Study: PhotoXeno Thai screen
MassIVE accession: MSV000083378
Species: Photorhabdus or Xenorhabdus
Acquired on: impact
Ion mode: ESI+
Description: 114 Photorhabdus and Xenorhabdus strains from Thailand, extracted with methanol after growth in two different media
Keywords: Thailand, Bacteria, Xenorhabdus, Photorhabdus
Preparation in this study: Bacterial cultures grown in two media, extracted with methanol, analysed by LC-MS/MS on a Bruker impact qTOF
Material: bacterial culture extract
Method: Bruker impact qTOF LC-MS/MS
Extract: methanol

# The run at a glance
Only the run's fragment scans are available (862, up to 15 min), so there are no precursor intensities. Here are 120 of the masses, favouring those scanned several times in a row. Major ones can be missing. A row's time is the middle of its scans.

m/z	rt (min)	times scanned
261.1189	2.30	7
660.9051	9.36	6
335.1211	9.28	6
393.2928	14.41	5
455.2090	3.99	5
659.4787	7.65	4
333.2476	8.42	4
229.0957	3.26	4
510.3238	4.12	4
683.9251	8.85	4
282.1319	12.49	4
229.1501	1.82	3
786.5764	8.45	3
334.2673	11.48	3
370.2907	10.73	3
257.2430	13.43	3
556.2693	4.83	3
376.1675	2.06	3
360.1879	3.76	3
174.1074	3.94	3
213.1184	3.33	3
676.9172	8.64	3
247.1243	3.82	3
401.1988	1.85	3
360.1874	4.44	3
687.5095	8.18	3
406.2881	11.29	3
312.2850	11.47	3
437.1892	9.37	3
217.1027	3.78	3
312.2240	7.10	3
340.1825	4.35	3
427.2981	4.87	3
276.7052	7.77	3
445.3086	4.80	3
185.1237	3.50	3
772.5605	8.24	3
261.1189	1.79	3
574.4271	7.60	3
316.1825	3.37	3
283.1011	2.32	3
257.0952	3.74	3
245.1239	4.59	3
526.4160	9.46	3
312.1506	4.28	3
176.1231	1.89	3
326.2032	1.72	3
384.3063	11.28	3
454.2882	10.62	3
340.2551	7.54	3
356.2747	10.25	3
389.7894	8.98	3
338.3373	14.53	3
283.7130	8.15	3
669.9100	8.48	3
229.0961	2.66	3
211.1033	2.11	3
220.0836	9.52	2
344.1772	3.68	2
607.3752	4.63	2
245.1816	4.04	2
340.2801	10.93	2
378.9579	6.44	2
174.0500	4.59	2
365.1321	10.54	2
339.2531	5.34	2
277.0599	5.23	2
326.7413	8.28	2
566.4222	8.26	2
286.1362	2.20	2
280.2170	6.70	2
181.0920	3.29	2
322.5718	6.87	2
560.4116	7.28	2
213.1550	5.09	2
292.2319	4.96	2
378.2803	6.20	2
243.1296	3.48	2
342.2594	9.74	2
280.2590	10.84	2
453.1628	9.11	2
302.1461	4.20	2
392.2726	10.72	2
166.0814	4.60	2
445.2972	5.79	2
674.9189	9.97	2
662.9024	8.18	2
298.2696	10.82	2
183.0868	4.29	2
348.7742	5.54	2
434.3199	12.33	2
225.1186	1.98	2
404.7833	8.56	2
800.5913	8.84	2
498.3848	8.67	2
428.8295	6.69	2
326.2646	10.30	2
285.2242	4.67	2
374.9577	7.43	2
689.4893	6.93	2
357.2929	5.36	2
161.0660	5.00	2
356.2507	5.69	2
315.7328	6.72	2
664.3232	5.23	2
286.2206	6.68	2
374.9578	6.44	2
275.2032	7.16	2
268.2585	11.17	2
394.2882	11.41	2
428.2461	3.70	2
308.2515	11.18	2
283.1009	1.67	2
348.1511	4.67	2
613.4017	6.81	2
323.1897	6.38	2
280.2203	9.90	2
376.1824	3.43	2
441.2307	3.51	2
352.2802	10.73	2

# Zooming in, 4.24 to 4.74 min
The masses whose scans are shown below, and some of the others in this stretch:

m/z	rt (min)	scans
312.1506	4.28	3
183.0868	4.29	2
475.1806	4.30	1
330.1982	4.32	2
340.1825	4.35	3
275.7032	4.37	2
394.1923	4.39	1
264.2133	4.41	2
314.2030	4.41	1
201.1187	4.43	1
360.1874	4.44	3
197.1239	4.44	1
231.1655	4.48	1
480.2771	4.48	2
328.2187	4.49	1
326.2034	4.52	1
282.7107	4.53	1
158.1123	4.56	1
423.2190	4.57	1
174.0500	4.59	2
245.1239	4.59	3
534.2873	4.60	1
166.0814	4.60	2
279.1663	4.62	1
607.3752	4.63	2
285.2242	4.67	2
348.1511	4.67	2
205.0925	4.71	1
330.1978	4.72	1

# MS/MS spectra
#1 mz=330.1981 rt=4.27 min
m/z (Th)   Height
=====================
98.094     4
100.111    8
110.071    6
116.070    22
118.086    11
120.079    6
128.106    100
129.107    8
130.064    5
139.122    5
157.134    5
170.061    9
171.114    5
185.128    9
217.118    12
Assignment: Ion formula probably C15H28N3O5+. Estimated probability 0.56.
Annotated peaks:
  98.094 C6H12N+
  100.111 C6H14N+
  110.071 C5H8N3+
  116.070 C5H10NO2+
  118.086 C5H12NO2+
  120.079 C8H10N+
  128.106 C7H14NO+
  130.064 C9H8N+
  139.122 C8H15N2+ (loss of C7H13NO5)
  157.134 C8H17N2O+ (loss of C7H11NO4)
  170.061 C11H8NO+
  171.114 C8H15N2O2+ (loss of C7H13NO3)
  185.128 C9H17N2O2+ (loss of C6H11NO3)
  217.118 C9H17N2O4+ (loss of C6H11NO)

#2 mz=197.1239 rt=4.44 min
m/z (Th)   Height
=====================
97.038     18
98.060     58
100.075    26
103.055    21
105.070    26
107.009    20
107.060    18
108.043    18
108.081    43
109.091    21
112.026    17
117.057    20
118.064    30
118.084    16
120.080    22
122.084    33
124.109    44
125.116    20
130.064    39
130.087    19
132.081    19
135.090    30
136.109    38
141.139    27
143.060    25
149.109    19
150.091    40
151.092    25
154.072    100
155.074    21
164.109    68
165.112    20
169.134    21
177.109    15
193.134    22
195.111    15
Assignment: By mass alone: 141.139 C8H17N2+, 118.084 C5H12NO2+. No formula scored well. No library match.

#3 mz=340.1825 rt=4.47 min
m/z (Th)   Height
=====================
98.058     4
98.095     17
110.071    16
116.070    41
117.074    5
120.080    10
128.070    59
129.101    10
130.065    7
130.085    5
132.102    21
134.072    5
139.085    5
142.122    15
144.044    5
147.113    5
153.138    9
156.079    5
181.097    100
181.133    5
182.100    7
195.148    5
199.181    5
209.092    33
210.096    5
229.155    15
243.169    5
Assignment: By mass alone: 116.070 C5H10NO2+, 98.095 C6H12N+. No formula scored well. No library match.

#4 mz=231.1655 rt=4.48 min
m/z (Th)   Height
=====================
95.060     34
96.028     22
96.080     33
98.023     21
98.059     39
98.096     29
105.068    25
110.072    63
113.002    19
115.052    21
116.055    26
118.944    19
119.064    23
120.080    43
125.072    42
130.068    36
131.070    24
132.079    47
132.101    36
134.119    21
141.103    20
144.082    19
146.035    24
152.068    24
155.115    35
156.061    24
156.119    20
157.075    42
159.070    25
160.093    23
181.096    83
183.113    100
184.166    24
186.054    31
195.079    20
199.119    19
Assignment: By mass alone: 98.096 C6H12N+. No formula scored well. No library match.

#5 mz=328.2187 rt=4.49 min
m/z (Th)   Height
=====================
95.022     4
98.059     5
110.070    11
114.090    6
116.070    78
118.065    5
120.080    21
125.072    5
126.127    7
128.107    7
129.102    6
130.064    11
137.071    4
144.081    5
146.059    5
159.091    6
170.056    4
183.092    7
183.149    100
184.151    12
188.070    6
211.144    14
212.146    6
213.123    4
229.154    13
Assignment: C16H30N3O4+; most likely C16H29N3O4 as [M+H]+. No structure assigned. Estimated probability 0.82.
Annotated peaks:
  95.022 C4H3N2O+
  98.059 C5H8NO+
  110.070 C5H8N3+
  114.090 C6H12NO+
  116.070 C5H10NO2+
  118.065 C8H8N+
  120.080 C8H10N+
  125.072 C6H9N2O+
  126.127 C8H16N+
  128.107 C7H14NO+
  130.064 C9H8N+
  137.071 C7H9N2O+ (loss of C9H21NO3)
  144.081 C10H10N+
  146.059 C9H8NO+
  159.091 C10H11N2+
  183.149 C10H19N2O+ (loss of C6H11NO3)
  211.144 C11H19N2O2+ (loss of C5H11NO2)
  213.123 C10H17N2O3+ (loss of C6H13NO)
  229.154 C11H21N2O3+ (loss of C5H9NO)

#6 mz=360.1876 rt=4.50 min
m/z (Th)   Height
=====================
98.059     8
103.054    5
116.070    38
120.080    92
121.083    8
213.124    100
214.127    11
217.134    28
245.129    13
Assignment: [M+H]+ of C19H25N3O4; probably Phe-Pro-Pro, NC(Cc1ccccc1)C(=O)N1CCCC1C(=O)N1CCCC1C(=O)O or a near isomer. Estimated probability 0.76. Class: Polypeptides.
Annotated peaks:
  98.059 C5H8NO+
  103.054 C8H7+
  116.070 C5H10NO2+
  120.080 C8H10N+
  217.134 C13H17N2O+ (loss of C6H9NO3)
  245.129 C14H17N2O2+ (loss of C5H9NO2)

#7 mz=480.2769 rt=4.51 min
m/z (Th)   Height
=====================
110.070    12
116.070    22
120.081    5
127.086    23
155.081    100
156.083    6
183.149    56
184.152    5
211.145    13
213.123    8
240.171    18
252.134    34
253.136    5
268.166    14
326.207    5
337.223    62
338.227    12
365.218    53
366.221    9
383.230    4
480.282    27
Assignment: Tentatively CCC(C)C(NC(=O)C1CCCN1C(=O)CNC(=O)C1CCCN1)C(=O)N1CCCC1C(=O)O or a related isomer (C23H37N5O6, [M+H]+). Estimated probability 0.55. Class: Polypeptides.
Annotated peaks:
  110.070 C5H8N3+
  116.070 C5H10NO2+
  120.081 C8H10N+
  127.086 C6H11N2O+
  155.081 C7H11N2O2+
  183.149 C10H19N2O+
  213.123 C10H17N2O3+
  365.218 C18H29N4O4+ (loss of C5H9NO2)
  480.282 C23H38N5O6+ precursor

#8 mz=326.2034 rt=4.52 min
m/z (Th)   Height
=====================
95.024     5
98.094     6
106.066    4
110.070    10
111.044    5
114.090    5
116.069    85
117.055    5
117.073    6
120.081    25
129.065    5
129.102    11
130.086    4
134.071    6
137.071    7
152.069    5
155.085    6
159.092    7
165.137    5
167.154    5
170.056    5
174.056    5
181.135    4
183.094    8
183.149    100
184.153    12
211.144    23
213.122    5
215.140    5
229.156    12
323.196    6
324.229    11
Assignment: C16H28N3O4+; most likely C16H27N3O4 as [M+H]+. No structure assigned. Estimated probability 0.79.
Annotated peaks:
  95.024 C4H3N2O+
  98.094 C6H12N+
  106.066 C7H8N+
  110.070 C5H8N3+
  111.044 C6H7O2+
  114.090 C6H12NO+
  116.069 C5H10NO2+
  117.055 C5H9O3+
  120.081 C8H10N+
  129.065 C5H9N2O2+ (loss of C11H19NO2)
  130.086 C6H12NO2+ (loss of C10H16N2O2)
  134.071 C7H8N3+ (loss of C9H20O4)
  137.071 C7H9N2O+ (loss of C9H19NO3)
  152.069 C8H10NO2+ (loss of C8H18N2O2)
  155.085 C12H11+
  159.092 C10H11N2+
  165.137 C10H17N2+ (loss of C6H11NO4)
  167.154 C10H19N2+ (loss of C6H9NO4)
  183.149 C10H19N2O+ (loss of C6H9NO3)
  211.144 C11H19N2O2+ (loss of C5H9NO2)
  213.122 C10H17N2O3+ (loss of C6H11NO)

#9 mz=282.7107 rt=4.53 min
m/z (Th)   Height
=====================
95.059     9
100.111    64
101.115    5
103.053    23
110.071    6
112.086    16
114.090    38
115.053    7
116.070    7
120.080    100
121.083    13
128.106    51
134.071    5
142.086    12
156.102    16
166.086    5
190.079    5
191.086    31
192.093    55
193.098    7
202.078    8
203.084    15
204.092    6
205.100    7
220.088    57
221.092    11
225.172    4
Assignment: No formula scored well. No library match.

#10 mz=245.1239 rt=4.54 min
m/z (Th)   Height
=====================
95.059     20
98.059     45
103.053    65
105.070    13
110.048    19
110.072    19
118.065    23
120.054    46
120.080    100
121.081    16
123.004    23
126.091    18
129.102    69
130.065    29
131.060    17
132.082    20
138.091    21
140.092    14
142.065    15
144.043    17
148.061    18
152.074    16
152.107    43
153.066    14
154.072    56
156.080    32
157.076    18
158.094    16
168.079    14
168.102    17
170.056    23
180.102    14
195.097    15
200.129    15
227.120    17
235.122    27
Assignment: Ion formula probably C14H17N2O2+. A better scan would help confirm this. Estimated probability 0.78.
Annotated peaks:
  95.059 C5H7N2+ (loss of C9H10O2)
  98.059 C5H8NO+ (loss of C9H9NO)
  103.053 C8H7+ (loss of C6H10N2O2)
  105.070 C8H9+ (loss of C6H8N2O2)
  118.065 C8H8N+ (loss of C6H9NO2)
  120.080 C8H10N+ (loss of C6H7NO2)
  126.091 C7H12NO+ (loss of C7H5NO)
  130.065 C9H8N+ (loss of C5H9NO2)
  131.060 C8H7N2+ (loss of C6H10O2)
  132.082 C9H10N+ (loss of C5H7NO2)
  138.091 C8H12NO+ (loss of C6H5NO)
  142.065 C10H8N+ (loss of C4H9NO2)
  144.043 C9H6NO+ (loss of C5H11NO)
  152.107 C9H14NO+ (loss of C5H3NO)
  153.066 C7H9N2O2+ (loss of C7H8)
  156.080 C11H10N+ (loss of C3H7NO2)
  157.076 C10H9N2+ (loss of C4H8O2)
  158.094 C11H12N+ (loss of C3H5NO2)
  168.079 C12H10N+ (loss of C2H7NO2)
  168.102 C9H14NO2+ (loss of C5H3N)
  180.102 C10H14NO2+ (loss of C4H3N)

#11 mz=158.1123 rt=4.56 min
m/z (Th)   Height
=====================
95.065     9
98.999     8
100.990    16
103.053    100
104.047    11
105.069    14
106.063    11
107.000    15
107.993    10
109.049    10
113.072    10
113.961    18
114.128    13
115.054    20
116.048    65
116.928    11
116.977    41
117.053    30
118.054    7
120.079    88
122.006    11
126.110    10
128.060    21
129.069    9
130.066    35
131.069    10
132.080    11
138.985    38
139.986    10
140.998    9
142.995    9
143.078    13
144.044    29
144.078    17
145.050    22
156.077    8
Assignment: No formula scored well. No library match.

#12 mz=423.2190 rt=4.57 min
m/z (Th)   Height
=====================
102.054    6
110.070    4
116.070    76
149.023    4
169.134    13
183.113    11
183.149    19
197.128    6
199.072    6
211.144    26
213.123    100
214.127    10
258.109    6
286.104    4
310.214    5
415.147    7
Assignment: C20H31N4O6+; most likely C20H30N4O6 as [M+H]+. No structure assigned. Estimated probability 0.93.
Annotated peaks:
  102.054 C4H8NO2+
  110.070 C5H8N3+
  116.070 C5H10NO2+
  149.023 C8H5O3+
  169.134 C9H17N2O+
  183.113 C9H15N2O2+
  183.149 C10H19N2O+
  197.128 C10H17N2O2+
  211.144 C11H19N2O2+
  213.123 C10H17N2O3+
  286.104 C11H16N3O6+ (loss of C9H15N)

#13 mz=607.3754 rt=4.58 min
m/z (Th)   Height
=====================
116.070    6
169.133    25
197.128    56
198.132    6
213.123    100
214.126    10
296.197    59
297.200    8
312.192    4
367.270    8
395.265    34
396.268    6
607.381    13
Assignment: Tentatively CC(C)C(NC(=O)C1CCCN1)C(=O)NC(C(=O)NC(C(=O)N1CCCC1C(=O)N1CCCC1C(=O)O)C(C)C)C(C)C or a related isomer (C30H50N6O7, [M+H]+). Estimated probability 0.65. Class: Polypeptides.
Annotated peaks:
  116.070 C5H10NO2+
  169.133 C9H17N2O+
  197.128 C10H17N2O2+
  213.123 C10H17N2O3+
  607.381 C30H51N6O7+ precursor

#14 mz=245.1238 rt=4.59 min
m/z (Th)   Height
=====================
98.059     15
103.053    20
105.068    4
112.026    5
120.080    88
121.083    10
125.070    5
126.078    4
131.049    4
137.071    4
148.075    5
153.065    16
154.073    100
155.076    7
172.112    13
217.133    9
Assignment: [M+H]+ of C14H16N2O2; probably cyclo(L-Phe-D-Pro), O=C1NC(Cc2ccccc2)C(=O)N2CCCC12 or a near isomer. Estimated probability 0.84. Class: Carboxylic acids and derivatives.
Annotated peaks:
  98.059 C5H8NO+ (loss of C9H9NO)
  103.053 C8H7+ (loss of C6H10N2O2)
  105.068 C8H9+ (loss of C6H8N2O2)
  120.080 C8H10N+ (loss of C6H7NO2)
  125.070 C6H9N2O+ (loss of C8H8O)
  131.049 C9H7O+ (loss of C5H10N2O)
  137.071 C7H9N2O+ (loss of C7H8O)
  148.075 C9H10NO+ (loss of C5H7NO)
  153.065 C7H9N2O2+ (loss of C7H8)
  172.112 C12H14N+ (loss of C2H3NO2)
  217.133 C13H17N2O+ (loss of CO)

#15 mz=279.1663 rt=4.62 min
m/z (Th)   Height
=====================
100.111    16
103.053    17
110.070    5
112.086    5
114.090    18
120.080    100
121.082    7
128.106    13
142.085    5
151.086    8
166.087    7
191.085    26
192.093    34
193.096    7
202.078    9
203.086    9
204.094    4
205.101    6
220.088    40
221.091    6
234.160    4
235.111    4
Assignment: C15H23N2O3+; most likely C15H22N2O3 as [M+H]+. No structure assigned. A better scan would help confirm this. Estimated probability 0.71.
Annotated peaks:
  100.111 C6H14N+ (loss of C9H9NO3)
  103.053 C8H7+ (loss of C7H16N2O3)
  114.090 C6H12NO+ (loss of C9H11NO2)
  120.080 C8H10N+ (loss of C7H13NO3)
  128.106 C7H14NO+ (loss of C8H9NO2)
  142.085 C7H12NO2+ (loss of C8H11NO)
  151.086 C8H11N2O+ (loss of C7H12O2)
  166.087 C9H12NO2+ (loss of C6H11NO)

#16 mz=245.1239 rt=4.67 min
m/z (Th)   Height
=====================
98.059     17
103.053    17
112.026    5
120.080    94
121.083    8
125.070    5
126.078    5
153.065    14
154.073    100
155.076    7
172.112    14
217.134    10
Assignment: [M+H]+ of C14H16N2O2; probably cyclo(L-Phe-D-Pro), O=C1NC(Cc2ccccc2)C(=O)N2CCCC12 or a near isomer. Estimated probability 0.84. Class: Carboxylic acids and derivatives.
Annotated peaks:
  98.059 C5H8NO+ (loss of C9H9NO)
  103.053 C8H7+ (loss of C6H10N2O2)
  120.080 C8H10N+ (loss of C6H7NO2)
  125.070 C6H9N2O+ (loss of C8H8O)
  153.065 C7H9N2O2+ (loss of C7H8)
  172.112 C12H14N+ (loss of C2H3NO2)
  217.134 C13H17N2O+ (loss of CO)

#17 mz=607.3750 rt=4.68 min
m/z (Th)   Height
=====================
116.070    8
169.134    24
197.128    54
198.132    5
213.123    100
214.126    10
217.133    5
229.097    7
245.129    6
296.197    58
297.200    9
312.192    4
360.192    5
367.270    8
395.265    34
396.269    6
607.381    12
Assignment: Tentatively CC(C)C(NC(=O)C1CCCN1)C(=O)NC(C(=O)NC(C(=O)N1CCCC1C(=O)N1CCCC1C(=O)O)C(C)C)C(C)C or a related isomer (C30H50N6O7, [M+H]+). Estimated probability 0.64. Class: Polypeptides.
Annotated peaks:
  116.070 C5H10NO2+
  169.134 C9H17N2O+
  197.128 C10H17N2O2+
  213.123 C10H17N2O3+
  217.133 C13H17N2O+
  229.097 C13H13N2O2+
  360.192 C19H26N3O4+
  607.381 C30H51N6O7+ precursor

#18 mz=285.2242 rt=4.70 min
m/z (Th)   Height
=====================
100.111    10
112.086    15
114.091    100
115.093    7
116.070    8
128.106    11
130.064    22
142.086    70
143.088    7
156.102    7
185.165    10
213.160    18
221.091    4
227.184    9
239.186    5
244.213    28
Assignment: By mass alone: 100.111 C6H14N+. No formula scored well. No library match.

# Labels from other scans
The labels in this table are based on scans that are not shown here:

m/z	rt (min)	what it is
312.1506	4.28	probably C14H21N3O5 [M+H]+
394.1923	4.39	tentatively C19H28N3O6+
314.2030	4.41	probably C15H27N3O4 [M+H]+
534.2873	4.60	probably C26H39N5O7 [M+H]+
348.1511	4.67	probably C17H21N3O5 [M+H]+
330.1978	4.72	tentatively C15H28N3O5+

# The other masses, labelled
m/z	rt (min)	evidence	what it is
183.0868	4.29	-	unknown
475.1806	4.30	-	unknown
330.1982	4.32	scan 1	tentatively C15H28N3O5+
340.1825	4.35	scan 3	unknown
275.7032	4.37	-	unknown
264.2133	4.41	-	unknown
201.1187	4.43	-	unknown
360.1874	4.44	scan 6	likely Phe-Pro-Pro or an isomer, C19H25N3O4 [M+H]+
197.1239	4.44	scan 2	unknown
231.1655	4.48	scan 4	unknown
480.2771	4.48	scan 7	tentatively CCC(C)C(NC(=O)C1CCCN1C(=O)CNC(=O)C1CCCN1)C(=O)N1CCCC1C(=O)O or an isomer, C23H37N5O6 [M+H]+
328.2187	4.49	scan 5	probably C16H29N3O4 [M+H]+
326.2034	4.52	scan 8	probably C16H27N3O4 [M+H]+
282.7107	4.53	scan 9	unknown
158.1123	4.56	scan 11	unknown
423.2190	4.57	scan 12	probably C20H30N4O6 [M+H]+
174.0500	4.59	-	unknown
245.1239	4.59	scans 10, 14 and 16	likely cyclo(L-Phe-D-Pro) or an isomer, C14H16N2O2 [M+H]+
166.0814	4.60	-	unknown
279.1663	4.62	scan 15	probably C15H22N2O3 [M+H]+
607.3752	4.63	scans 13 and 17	tentatively CC(C)C(NC(=O)C1CCCN1)C(=O)NC(C(=O)NC(C(=O)N1CCCC1C(=O)N1CCCC1C(=O)O)C(C)C)C(C)C or an isomer, C30H50N6O7 [M+H]+
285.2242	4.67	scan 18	unknown
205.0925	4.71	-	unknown